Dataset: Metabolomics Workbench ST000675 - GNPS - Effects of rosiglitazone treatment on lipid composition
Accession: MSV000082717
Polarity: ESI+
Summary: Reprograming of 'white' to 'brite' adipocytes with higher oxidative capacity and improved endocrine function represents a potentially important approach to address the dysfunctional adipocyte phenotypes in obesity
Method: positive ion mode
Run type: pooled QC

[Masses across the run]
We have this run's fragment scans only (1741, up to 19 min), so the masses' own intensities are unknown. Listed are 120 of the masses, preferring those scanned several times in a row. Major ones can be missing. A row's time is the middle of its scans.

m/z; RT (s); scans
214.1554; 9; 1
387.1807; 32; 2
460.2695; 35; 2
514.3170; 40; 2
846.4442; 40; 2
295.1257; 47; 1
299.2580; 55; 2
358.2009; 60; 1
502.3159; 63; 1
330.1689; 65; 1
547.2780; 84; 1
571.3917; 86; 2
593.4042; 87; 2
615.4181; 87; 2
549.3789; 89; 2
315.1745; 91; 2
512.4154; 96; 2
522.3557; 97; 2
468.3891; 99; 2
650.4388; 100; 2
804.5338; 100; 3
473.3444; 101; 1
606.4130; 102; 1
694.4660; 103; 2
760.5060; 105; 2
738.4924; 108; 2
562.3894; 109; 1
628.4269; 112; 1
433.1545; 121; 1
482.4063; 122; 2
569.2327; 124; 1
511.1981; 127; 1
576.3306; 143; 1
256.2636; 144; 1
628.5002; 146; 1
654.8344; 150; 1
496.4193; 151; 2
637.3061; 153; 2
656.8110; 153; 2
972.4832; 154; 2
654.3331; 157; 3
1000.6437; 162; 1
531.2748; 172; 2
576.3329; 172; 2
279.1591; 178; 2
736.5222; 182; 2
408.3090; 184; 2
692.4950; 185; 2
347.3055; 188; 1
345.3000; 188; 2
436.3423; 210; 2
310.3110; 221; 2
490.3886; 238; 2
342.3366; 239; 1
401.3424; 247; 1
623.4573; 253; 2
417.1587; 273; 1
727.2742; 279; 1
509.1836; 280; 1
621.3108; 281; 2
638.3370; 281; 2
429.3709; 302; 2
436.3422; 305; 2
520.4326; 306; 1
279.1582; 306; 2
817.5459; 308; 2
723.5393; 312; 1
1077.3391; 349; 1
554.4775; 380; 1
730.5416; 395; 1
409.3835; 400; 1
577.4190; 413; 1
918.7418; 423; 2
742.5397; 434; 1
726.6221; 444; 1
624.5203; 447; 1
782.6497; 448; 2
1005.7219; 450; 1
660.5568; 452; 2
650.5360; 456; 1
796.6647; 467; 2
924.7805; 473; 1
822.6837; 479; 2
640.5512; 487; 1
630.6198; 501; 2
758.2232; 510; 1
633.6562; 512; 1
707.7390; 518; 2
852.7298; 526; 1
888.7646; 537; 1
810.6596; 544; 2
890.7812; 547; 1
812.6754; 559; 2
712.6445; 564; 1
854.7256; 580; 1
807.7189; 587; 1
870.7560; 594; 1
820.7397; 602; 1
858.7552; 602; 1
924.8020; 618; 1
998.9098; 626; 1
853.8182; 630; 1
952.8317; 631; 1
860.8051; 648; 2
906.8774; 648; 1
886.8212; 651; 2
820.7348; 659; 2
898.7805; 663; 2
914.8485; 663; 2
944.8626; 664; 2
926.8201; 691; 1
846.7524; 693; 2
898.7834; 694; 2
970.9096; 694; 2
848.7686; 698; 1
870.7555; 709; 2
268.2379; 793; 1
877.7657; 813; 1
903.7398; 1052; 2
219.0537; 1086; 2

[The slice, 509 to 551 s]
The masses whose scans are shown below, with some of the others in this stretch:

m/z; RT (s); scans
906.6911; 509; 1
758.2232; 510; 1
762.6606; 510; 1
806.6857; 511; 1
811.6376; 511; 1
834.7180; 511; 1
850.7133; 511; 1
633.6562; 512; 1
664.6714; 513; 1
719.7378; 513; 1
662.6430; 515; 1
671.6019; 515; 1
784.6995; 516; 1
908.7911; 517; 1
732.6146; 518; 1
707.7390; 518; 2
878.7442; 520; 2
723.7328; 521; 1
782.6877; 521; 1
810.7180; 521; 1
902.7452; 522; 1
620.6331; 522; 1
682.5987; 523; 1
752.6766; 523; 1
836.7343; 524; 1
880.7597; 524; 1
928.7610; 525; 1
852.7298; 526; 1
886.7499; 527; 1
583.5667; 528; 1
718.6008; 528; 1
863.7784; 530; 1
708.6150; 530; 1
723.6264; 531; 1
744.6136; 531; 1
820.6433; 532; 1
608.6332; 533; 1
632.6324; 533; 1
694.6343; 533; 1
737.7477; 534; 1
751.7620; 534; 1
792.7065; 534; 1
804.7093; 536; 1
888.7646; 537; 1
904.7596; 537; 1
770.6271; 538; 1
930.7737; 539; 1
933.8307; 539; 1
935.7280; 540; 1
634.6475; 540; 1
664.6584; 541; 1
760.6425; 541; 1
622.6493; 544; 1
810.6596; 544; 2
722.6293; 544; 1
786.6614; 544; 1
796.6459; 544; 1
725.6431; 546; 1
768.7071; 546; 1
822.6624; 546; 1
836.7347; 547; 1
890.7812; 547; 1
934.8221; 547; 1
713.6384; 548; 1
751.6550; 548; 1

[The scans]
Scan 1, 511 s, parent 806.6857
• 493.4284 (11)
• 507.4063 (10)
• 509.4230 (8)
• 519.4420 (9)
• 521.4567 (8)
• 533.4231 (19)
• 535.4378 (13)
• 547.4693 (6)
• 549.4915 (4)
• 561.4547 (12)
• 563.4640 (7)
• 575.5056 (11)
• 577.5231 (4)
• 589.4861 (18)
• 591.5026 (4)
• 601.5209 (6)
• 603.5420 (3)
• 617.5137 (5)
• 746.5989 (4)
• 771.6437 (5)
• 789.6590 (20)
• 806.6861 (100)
Tentative composition C49H92NO7+.
Fragment ions:
  493.4284 C31H57O4+
  507.4063 C31H55O5+
  509.4230 C31H57O5+
  519.4420 C33H59O4+
  521.4567 C33H61O4+
  533.4231 C33H57O5+
  535.4378 C33H59O5+
  547.4693 C35H63O4+
  549.4915 C35H65O4+
  561.4547 C35H61O5+
  575.5056 C37H67O4+
  577.5231 C37H69O4+
  589.4861 C37H65O5+
  591.5026 C37H67O5+
  601.5209 C39H69O4+
  617.5137 C39H69O5+ loss of C10H23NO2
  789.6590 C49H89O7+ loss of NH3
  806.6861 precursor

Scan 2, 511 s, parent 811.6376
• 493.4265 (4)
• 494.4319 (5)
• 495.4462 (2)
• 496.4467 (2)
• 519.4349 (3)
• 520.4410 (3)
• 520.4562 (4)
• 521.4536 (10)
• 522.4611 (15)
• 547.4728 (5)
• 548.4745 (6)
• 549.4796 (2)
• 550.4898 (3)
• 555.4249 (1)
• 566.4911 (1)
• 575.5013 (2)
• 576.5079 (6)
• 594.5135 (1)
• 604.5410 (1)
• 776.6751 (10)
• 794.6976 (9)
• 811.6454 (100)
Tentative composition C49H88NaO7+.
Fragment ions:
  521.4536 C31H62NaO4+
  811.6454 precursor

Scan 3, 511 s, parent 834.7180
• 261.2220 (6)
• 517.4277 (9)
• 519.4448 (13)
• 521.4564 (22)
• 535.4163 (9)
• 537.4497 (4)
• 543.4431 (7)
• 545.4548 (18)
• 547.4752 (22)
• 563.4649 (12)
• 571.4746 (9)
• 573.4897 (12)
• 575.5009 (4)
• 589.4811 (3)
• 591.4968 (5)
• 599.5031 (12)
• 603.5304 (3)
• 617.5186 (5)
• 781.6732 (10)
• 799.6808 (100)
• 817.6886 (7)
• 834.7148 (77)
Tentative composition C51H96NO7+.
Fragment ions:
  261.2220 C18H29O+
  517.4277 C33H57O4+
  519.4448 C33H59O4+
  521.4564 C33H61O4+
  545.4548 C35H61O4+
  547.4752 C35H63O4+
  563.4649 C35H63O5+
  573.4897 C37H65O4+
  591.4968 C37H67O5+
  617.5186 C39H69O5+
  781.6732 C51H89O5+ loss of 2 H2O + NH3
  799.6808 C51H91O6+ loss of H2O + NH3
  817.6886 C51H93O7+ loss of NH3
  834.7148 precursor

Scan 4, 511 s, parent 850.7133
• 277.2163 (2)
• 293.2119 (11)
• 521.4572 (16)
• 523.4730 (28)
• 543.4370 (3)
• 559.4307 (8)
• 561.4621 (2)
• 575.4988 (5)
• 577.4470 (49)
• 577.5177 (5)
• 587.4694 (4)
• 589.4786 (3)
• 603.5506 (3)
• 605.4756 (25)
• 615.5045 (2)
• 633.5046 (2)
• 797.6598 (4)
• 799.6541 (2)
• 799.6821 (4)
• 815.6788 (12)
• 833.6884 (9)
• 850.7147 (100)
Tentative composition C51H96NO8+.
Fragment ions:
  277.2163 C18H29O2+
  293.2119 C18H29O3+
  521.4572 C33H61O4+
  523.4730 C33H63O4+
  577.4470 C35H61O6+
  577.5177 C37H69O4+
  605.4756 C37H65O6+
  815.6788 C51H91O7+ loss of H2O + NH3
  833.6884 C51H93O8+ loss of NH3
  850.7147 precursor

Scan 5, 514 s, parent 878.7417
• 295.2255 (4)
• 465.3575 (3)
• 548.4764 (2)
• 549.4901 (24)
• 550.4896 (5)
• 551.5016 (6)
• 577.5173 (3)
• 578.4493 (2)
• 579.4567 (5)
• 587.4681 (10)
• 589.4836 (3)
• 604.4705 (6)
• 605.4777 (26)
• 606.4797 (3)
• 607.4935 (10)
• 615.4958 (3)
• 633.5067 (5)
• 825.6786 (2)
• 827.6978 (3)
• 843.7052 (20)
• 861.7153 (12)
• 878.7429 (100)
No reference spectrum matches. Formula: undetermined. Precursor loses NH3 to 861.7153, H2O + NH3 to 843.7052.

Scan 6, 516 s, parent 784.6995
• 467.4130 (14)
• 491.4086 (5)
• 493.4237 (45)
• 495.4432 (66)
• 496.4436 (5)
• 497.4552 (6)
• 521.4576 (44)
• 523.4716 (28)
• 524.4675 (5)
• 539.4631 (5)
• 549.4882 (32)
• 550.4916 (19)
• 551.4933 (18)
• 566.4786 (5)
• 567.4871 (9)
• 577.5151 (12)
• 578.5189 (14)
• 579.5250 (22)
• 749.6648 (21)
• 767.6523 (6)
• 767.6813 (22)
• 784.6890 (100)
Tentative composition C47H94NO7+. Confidence 0.78.
Fragment ions:
  467.4130 C29H55O4+
  495.4432 C31H59O4+
  497.4552 C31H61O4+
  523.4716 C33H63O4+
  524.4675 C32H62NO4+
  749.6648 C47H89O6+ loss of H2O + NH3
  767.6813 C47H91O7+ loss of NH3

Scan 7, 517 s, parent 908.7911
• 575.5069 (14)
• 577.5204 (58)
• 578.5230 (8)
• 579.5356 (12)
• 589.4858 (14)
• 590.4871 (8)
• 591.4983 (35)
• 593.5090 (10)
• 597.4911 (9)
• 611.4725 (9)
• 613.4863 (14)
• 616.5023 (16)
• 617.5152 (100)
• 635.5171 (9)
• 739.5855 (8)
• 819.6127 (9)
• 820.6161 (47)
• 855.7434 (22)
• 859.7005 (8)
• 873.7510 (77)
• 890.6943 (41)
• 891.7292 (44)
The ion is C55H106NO8+.

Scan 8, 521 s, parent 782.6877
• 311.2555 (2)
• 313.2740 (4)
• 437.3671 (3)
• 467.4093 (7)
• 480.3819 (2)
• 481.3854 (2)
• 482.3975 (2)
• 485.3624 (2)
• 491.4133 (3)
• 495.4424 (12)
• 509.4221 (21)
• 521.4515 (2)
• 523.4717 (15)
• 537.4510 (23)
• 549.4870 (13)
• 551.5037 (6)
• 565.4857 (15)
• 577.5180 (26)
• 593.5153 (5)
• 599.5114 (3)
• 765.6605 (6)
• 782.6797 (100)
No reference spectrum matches. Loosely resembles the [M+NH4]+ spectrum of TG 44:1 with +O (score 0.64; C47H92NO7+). Formula: undetermined. Precursor loses NH3 to 765.6605.

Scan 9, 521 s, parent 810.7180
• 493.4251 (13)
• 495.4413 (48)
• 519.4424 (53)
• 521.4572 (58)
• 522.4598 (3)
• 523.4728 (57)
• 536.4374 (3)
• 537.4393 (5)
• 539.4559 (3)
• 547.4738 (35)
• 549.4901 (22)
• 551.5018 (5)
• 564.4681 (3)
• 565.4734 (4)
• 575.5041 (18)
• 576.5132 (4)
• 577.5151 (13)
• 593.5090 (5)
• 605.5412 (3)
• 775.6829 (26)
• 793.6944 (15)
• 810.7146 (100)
Tentative composition C49H96NO7+.
Fragment ions:
  493.4251 C31H57O4+
  495.4413 C31H59O4+
  521.4572 C33H61O4+
  523.4728 C33H63O4+
  549.4901 C35H65O4+
  551.5018 C35H67O4+
  775.6829 C49H91O6+ loss of H2O + NH3
  793.6944 C49H93O7+ loss of NH3
  810.7146 precursor

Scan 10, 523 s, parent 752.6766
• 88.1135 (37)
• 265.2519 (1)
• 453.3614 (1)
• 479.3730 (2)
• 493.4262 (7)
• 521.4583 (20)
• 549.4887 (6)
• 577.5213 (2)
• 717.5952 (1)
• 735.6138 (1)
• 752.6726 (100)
The ion is C46H90NO6+.

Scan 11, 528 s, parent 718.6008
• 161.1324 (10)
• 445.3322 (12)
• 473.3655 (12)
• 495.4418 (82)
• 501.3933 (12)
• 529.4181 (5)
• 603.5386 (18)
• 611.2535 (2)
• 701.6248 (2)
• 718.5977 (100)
Tentative composition C44H80NO6+. Confidence 0.79.
Fragment ions:
  161.1324 C12H17+
  445.3322 C28H45O4+
  473.3655 C30H49O4+
  495.4418 C31H59O4+
  501.3933 C32H53O4+
  718.5977 precursor

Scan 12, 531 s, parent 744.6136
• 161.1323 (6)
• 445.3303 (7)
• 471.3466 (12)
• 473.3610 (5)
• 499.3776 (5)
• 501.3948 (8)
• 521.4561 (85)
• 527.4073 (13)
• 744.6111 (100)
Tentative composition C46H82NO6+.
Fragment ions:
  161.1323 C12H17+
  445.3303 C28H45O4+
  471.3466 C30H47O4+
  473.3610 C30H49O4+
  499.3776 C32H51O4+
  501.3948 C32H53O4+
  521.4561 C33H61O4+
  527.4073 C34H55O4+
  744.6111 precursor

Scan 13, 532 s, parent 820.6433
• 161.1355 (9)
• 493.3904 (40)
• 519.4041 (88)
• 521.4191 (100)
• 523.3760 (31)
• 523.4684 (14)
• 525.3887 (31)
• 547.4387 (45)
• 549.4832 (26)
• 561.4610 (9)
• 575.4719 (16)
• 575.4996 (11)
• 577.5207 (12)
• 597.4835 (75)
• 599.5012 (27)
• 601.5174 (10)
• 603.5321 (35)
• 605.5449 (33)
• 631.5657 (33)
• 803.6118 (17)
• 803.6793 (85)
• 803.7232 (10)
Tentative composition C52H86NO6+.
Fragment ions:
  493.3904 C30H53O5+
  519.4041 C32H55O5+
  521.4191 C32H57O5+
  523.3760 C34H51O4+
  547.4387 C34H59O5+
  577.5207 C37H69O4+
  599.5012 C39H67O4+
  601.5174 C39H69O4+
  603.5321 C39H71O4+
  631.5657 C41H75O4+ loss of C11H11NO2

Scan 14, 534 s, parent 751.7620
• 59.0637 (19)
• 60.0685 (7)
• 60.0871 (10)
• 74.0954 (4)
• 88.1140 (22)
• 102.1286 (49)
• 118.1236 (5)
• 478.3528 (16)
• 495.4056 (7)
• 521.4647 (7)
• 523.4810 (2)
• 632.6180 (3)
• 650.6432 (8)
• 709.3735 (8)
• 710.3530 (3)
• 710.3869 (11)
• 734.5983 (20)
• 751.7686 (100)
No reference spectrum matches. Formula: undetermined. Small ions: 118.1236 C6H16NO+, 102.1286 C6H16N+, 74.0954 C4H12N+.

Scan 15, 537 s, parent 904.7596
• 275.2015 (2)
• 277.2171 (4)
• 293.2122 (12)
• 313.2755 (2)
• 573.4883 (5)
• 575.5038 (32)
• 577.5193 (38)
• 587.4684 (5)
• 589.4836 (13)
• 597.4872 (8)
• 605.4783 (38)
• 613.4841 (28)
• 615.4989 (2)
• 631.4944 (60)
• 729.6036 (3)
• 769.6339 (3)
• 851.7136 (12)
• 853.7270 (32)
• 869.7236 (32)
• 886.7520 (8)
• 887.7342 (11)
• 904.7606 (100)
Tentative composition C55H102NO8+.
Fragment ions:
  277.2171 C18H29O2+
  293.2122 C18H29O3+
  573.4883 C37H65O4+
  575.5038 C37H67O4+
  577.5193 C37H69O4+
  587.4684 C37H63O5+
  589.4836 C37H65O5+
  605.4783 C37H65O6+
  615.4989 C39H67O5+
  631.4944 C39H67O6+
  729.6036 C46H81O6+ loss of C9H21NO2
  851.7136 C55H95O6+ loss of 2 H2O + NH3
  869.7236 C55H97O7+ loss of H2O + NH3
  886.7520 C55H100NO7+ loss of H2O
  887.7342 C55H99O8+ loss of NH3
  904.7606 precursor

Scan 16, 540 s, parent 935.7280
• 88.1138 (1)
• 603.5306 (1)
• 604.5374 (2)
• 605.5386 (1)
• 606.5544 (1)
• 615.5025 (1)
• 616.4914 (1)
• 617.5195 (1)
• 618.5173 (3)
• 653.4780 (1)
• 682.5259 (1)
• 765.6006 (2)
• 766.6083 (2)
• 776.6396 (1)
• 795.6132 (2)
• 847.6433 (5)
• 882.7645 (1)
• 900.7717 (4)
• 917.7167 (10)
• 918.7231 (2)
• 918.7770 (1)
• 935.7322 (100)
Tentative composition C57H100NaO8+.
Fragment ions:
  603.5306 C37H72NaO4+
  615.5025 C39H67O5+
  617.5195 C39H69O5+
  847.6433 C52H88NaO7+ loss of C5H12O
  917.7167 C57H98NaO7+ loss of H2O
  935.7322 precursor

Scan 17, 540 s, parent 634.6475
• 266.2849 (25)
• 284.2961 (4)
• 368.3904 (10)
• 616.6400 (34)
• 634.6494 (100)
The ion is C42H84NO2+. Confidence 1.00.
Fragment ions:
  266.2849 C18H36N+
  284.2961 C18H38NO+
  368.3904 C24H50NO+
  616.6400 C42H82NO+ loss of H2O
  634.6494 precursor

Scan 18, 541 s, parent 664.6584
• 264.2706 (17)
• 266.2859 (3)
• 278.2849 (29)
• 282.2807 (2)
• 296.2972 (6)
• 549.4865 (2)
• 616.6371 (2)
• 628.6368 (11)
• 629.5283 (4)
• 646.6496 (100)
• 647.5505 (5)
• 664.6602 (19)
Ion C43H86NO3+, likely [M+H]+ of C43H85NO3; structure open. Confidence 0.99.
Fragment ions:
  264.2706 C18H34N+
  278.2849 C19H36N+
  296.2972 C19H38NO+
  628.6368 C43H82NO+ loss of 2 H2O
  646.6496 C43H84NO2+ loss of H2O
  664.6602 precursor

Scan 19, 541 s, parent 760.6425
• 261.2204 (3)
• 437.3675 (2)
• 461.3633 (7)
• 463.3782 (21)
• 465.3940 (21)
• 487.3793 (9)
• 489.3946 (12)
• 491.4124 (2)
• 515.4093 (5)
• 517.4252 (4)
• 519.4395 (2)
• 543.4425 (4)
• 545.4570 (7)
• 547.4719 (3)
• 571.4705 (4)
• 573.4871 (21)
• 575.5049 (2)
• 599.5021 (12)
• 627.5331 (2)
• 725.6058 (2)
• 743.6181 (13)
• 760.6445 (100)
[M+NH4]+ of TG 44:4, C47H82O6 (rule-based lipid annotation).
Fragment ions:
  261.2204 C18H29O+
  461.3633 C29H49O4+
  463.3782 C29H51O4+
  465.3940 C29H53O4+
  487.3793 C31H51O4+
  489.3946 C31H53O4+
  491.4124 C31H55O4+
  515.4093 C33H55O4+
  517.4252 C33H57O4+
  519.4395 C33H59O4+
  543.4425 C35H59O4+
  545.4570 C35H61O4+
  547.4719 C35H63O4+
  571.4705 C37H63O4+ loss of C10H23NO2
  573.4871 C37H65O4+ loss of C10H21NO2
  575.5049 C37H67O4+ loss of C10H19NO2
  599.5021 C39H67O4+ loss of C8H19NO2
  627.5331 C41H71O4+ loss of C6H15NO2
  725.6058 C47H81O5+ loss of H2O + NH3
  743.6181 C47H83O6+ loss of NH3
  760.6445 precursor

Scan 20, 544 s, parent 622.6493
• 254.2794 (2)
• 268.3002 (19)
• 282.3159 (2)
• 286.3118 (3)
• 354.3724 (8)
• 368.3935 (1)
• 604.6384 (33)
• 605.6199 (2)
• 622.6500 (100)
Ion C41H84NO2+, likely [M+H]+ of C41H83NO2; structure open. Confidence 0.98. Likely class: Fatty Acyls.
Chance of each structure for C41H83NO2 [M+H]+:
  0.19 CCCCCCCCCCCCCCCCCCCCCCC(=O)NC(C)C(O)CCCCCCCCCCCCCCC (in silico)
  0.81 none of these
Fragment ions:
  268.3002 C18H38N+
  282.3159 C19H40N+
  286.3118 C18H40NO+
  354.3724 C23H48NO+
  604.6384 C41H82NO+ loss of H2O
  622.6500 precursor

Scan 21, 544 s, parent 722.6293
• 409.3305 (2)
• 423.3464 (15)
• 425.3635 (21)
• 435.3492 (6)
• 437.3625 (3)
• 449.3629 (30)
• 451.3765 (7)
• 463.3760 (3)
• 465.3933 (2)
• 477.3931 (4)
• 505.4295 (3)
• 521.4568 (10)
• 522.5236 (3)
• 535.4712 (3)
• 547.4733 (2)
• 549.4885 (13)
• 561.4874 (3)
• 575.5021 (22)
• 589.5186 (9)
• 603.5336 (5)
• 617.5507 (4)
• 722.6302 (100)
triacylglycerol; TG 41:2; C44H80O6; [M+NH4]+. Sum composition; the individual chains are not resolved.
Fragment ions:
  409.3305 C25H45O4+
  423.3464 C26H47O4+
  425.3635 C26H49O4+
  435.3492 C27H47O4+
  437.3625 C27H49O4+
  449.3629 C28H49O4+
  451.3765 C28H51O4+
  463.3760 C29H51O4+
  465.3933 C29H53O4+
  477.3931 C30H53O4+
  505.4295 C32H57O4+
  521.4568 C33H61O4+
  522.5236 C34H68NO2+
  535.4712 C34H63O4+ loss of C10H21NO2
  547.4733 C35H63O4+ loss of C9H21NO2
  549.4885 C35H65O4+ loss of C9H19NO2
  561.4874 C36H65O4+ loss of C8H19NO2
  575.5021 C37H67O4+ loss of C7H17NO2
  589.5186 C38H69O4+ loss of C6H15NO2
  603.5336 C39H71O4+ loss of C5H13NO2
  617.5507 C40H73O4+ loss of C4H11NO2
  722.6302 precursor

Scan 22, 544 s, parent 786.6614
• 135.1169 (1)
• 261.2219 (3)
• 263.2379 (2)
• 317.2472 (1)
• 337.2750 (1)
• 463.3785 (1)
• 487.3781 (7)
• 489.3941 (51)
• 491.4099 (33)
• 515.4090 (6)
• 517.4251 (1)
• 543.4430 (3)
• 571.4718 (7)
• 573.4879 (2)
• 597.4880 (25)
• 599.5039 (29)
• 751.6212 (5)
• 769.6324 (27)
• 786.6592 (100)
Level 3: TG 46:5 | C49H84O6 | [M+NH4]+. Sum composition; the individual chains are not resolved.
Fragment ions:
  261.2219 C18H29O+
  487.3781 C31H51O4+
  489.3941 C31H53O4+
  491.4099 C31H55O4+
  515.4090 C33H55O4+
  543.4430 C35H59O4+
  571.4718 C37H63O4+
  573.4879 C37H65O4+
  597.4880 C39H65O4+ loss of C10H23NO2
  599.5039 C39H67O4+ loss of C10H21NO2
  751.6212 C49H83O5+ loss of H2O + NH3
  769.6324 C49H85O6+ loss of NH3
  786.6592 precursor

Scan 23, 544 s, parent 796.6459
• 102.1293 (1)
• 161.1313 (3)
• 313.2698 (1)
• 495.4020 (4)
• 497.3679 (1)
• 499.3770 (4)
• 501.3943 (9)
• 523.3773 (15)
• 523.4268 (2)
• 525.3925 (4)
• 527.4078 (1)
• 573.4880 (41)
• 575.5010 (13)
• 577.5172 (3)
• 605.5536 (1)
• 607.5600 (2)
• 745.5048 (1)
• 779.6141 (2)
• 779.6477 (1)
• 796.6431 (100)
Tentative composition C50H86NO6+.
Fragment ions:
  495.4020 C30H55O5+
  499.3770 C32H51O4+
  501.3943 C32H53O4+
  523.3773 C34H51O4+
  525.3925 C34H53O4+
  573.4880 C37H65O4+
  575.5010 C37H67O4+
  577.5172 C37H69O4+
  796.6431 precursor

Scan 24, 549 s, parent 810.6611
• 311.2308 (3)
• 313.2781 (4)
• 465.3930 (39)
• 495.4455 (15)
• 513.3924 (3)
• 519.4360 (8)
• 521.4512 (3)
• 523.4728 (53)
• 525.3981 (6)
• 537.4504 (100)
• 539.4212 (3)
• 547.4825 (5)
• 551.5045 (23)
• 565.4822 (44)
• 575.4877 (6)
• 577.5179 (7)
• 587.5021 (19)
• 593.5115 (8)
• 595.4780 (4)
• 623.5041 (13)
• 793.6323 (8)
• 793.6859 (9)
Tentative composition C51H88NO6+.
Fragment ions:
  465.3930 C29H53O4+
  523.4728 C33H63O4+
  525.3981 C34H53O4+
  537.4504 C33H61O5+
  551.5045 C35H67O4+
  565.4822 C35H65O5+
  575.4877 C40H63O2+
  577.5179 C37H69O4+
  587.5021 C38H67O4+
  593.5115 C37H69O5+
  623.5041 C41H67O4+ loss of C10H21NO2
  793.6323 C51H85O6+ loss of NH3

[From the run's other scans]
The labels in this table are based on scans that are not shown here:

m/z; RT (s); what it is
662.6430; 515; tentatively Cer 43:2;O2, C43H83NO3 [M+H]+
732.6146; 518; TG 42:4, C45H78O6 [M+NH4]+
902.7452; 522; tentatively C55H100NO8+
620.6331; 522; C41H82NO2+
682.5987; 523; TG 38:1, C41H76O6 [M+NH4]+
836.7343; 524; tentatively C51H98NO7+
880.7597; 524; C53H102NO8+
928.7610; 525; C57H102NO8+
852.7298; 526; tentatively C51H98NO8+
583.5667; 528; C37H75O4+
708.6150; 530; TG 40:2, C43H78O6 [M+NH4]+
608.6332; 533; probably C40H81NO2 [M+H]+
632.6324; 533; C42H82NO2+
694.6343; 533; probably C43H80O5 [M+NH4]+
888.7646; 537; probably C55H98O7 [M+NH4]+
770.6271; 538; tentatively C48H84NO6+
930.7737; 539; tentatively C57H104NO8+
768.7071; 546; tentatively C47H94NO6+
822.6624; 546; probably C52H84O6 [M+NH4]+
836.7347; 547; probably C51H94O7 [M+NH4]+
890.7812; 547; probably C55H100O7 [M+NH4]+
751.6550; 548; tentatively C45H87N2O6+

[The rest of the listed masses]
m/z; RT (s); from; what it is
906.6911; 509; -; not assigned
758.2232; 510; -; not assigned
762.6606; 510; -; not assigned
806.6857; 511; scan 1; tentatively C49H92NO7+
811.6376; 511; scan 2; tentatively C49H88NaO7+
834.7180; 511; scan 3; tentatively C51H96NO7+
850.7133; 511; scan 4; tentatively C51H96NO8+
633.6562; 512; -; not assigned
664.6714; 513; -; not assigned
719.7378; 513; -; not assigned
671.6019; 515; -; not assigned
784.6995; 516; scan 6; tentatively C47H94NO7+
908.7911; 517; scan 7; probably C55H106NO8+
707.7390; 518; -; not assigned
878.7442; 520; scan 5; not assigned
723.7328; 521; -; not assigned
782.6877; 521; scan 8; not assigned
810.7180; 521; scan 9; tentatively C49H96NO7+
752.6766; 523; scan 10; probably C46H90NO6+
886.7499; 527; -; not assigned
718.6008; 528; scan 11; tentatively C44H80NO6+
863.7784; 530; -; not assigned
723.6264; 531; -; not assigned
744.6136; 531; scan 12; tentatively C46H82NO6+
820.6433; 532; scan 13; tentatively C52H86NO6+
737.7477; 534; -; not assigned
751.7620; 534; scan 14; not assigned
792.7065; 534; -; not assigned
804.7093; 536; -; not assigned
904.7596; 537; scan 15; tentatively C55H102NO8+
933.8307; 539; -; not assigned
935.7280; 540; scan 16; tentatively C57H100NaO8+
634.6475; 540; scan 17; C42H84NO2+
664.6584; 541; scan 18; probably C43H85NO3 [M+H]+
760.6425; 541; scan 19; TG 44:4, C47H82O6 [M+NH4]+
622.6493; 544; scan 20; probably C41H83NO2 [M+H]+
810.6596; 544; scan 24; tentatively C51H88NO6+
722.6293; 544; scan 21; TG 41:2, C44H80O6 [M+NH4]+
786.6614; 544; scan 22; TG 46:5, C49H84O6 [M+NH4]+
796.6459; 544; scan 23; tentatively C50H86NO6+
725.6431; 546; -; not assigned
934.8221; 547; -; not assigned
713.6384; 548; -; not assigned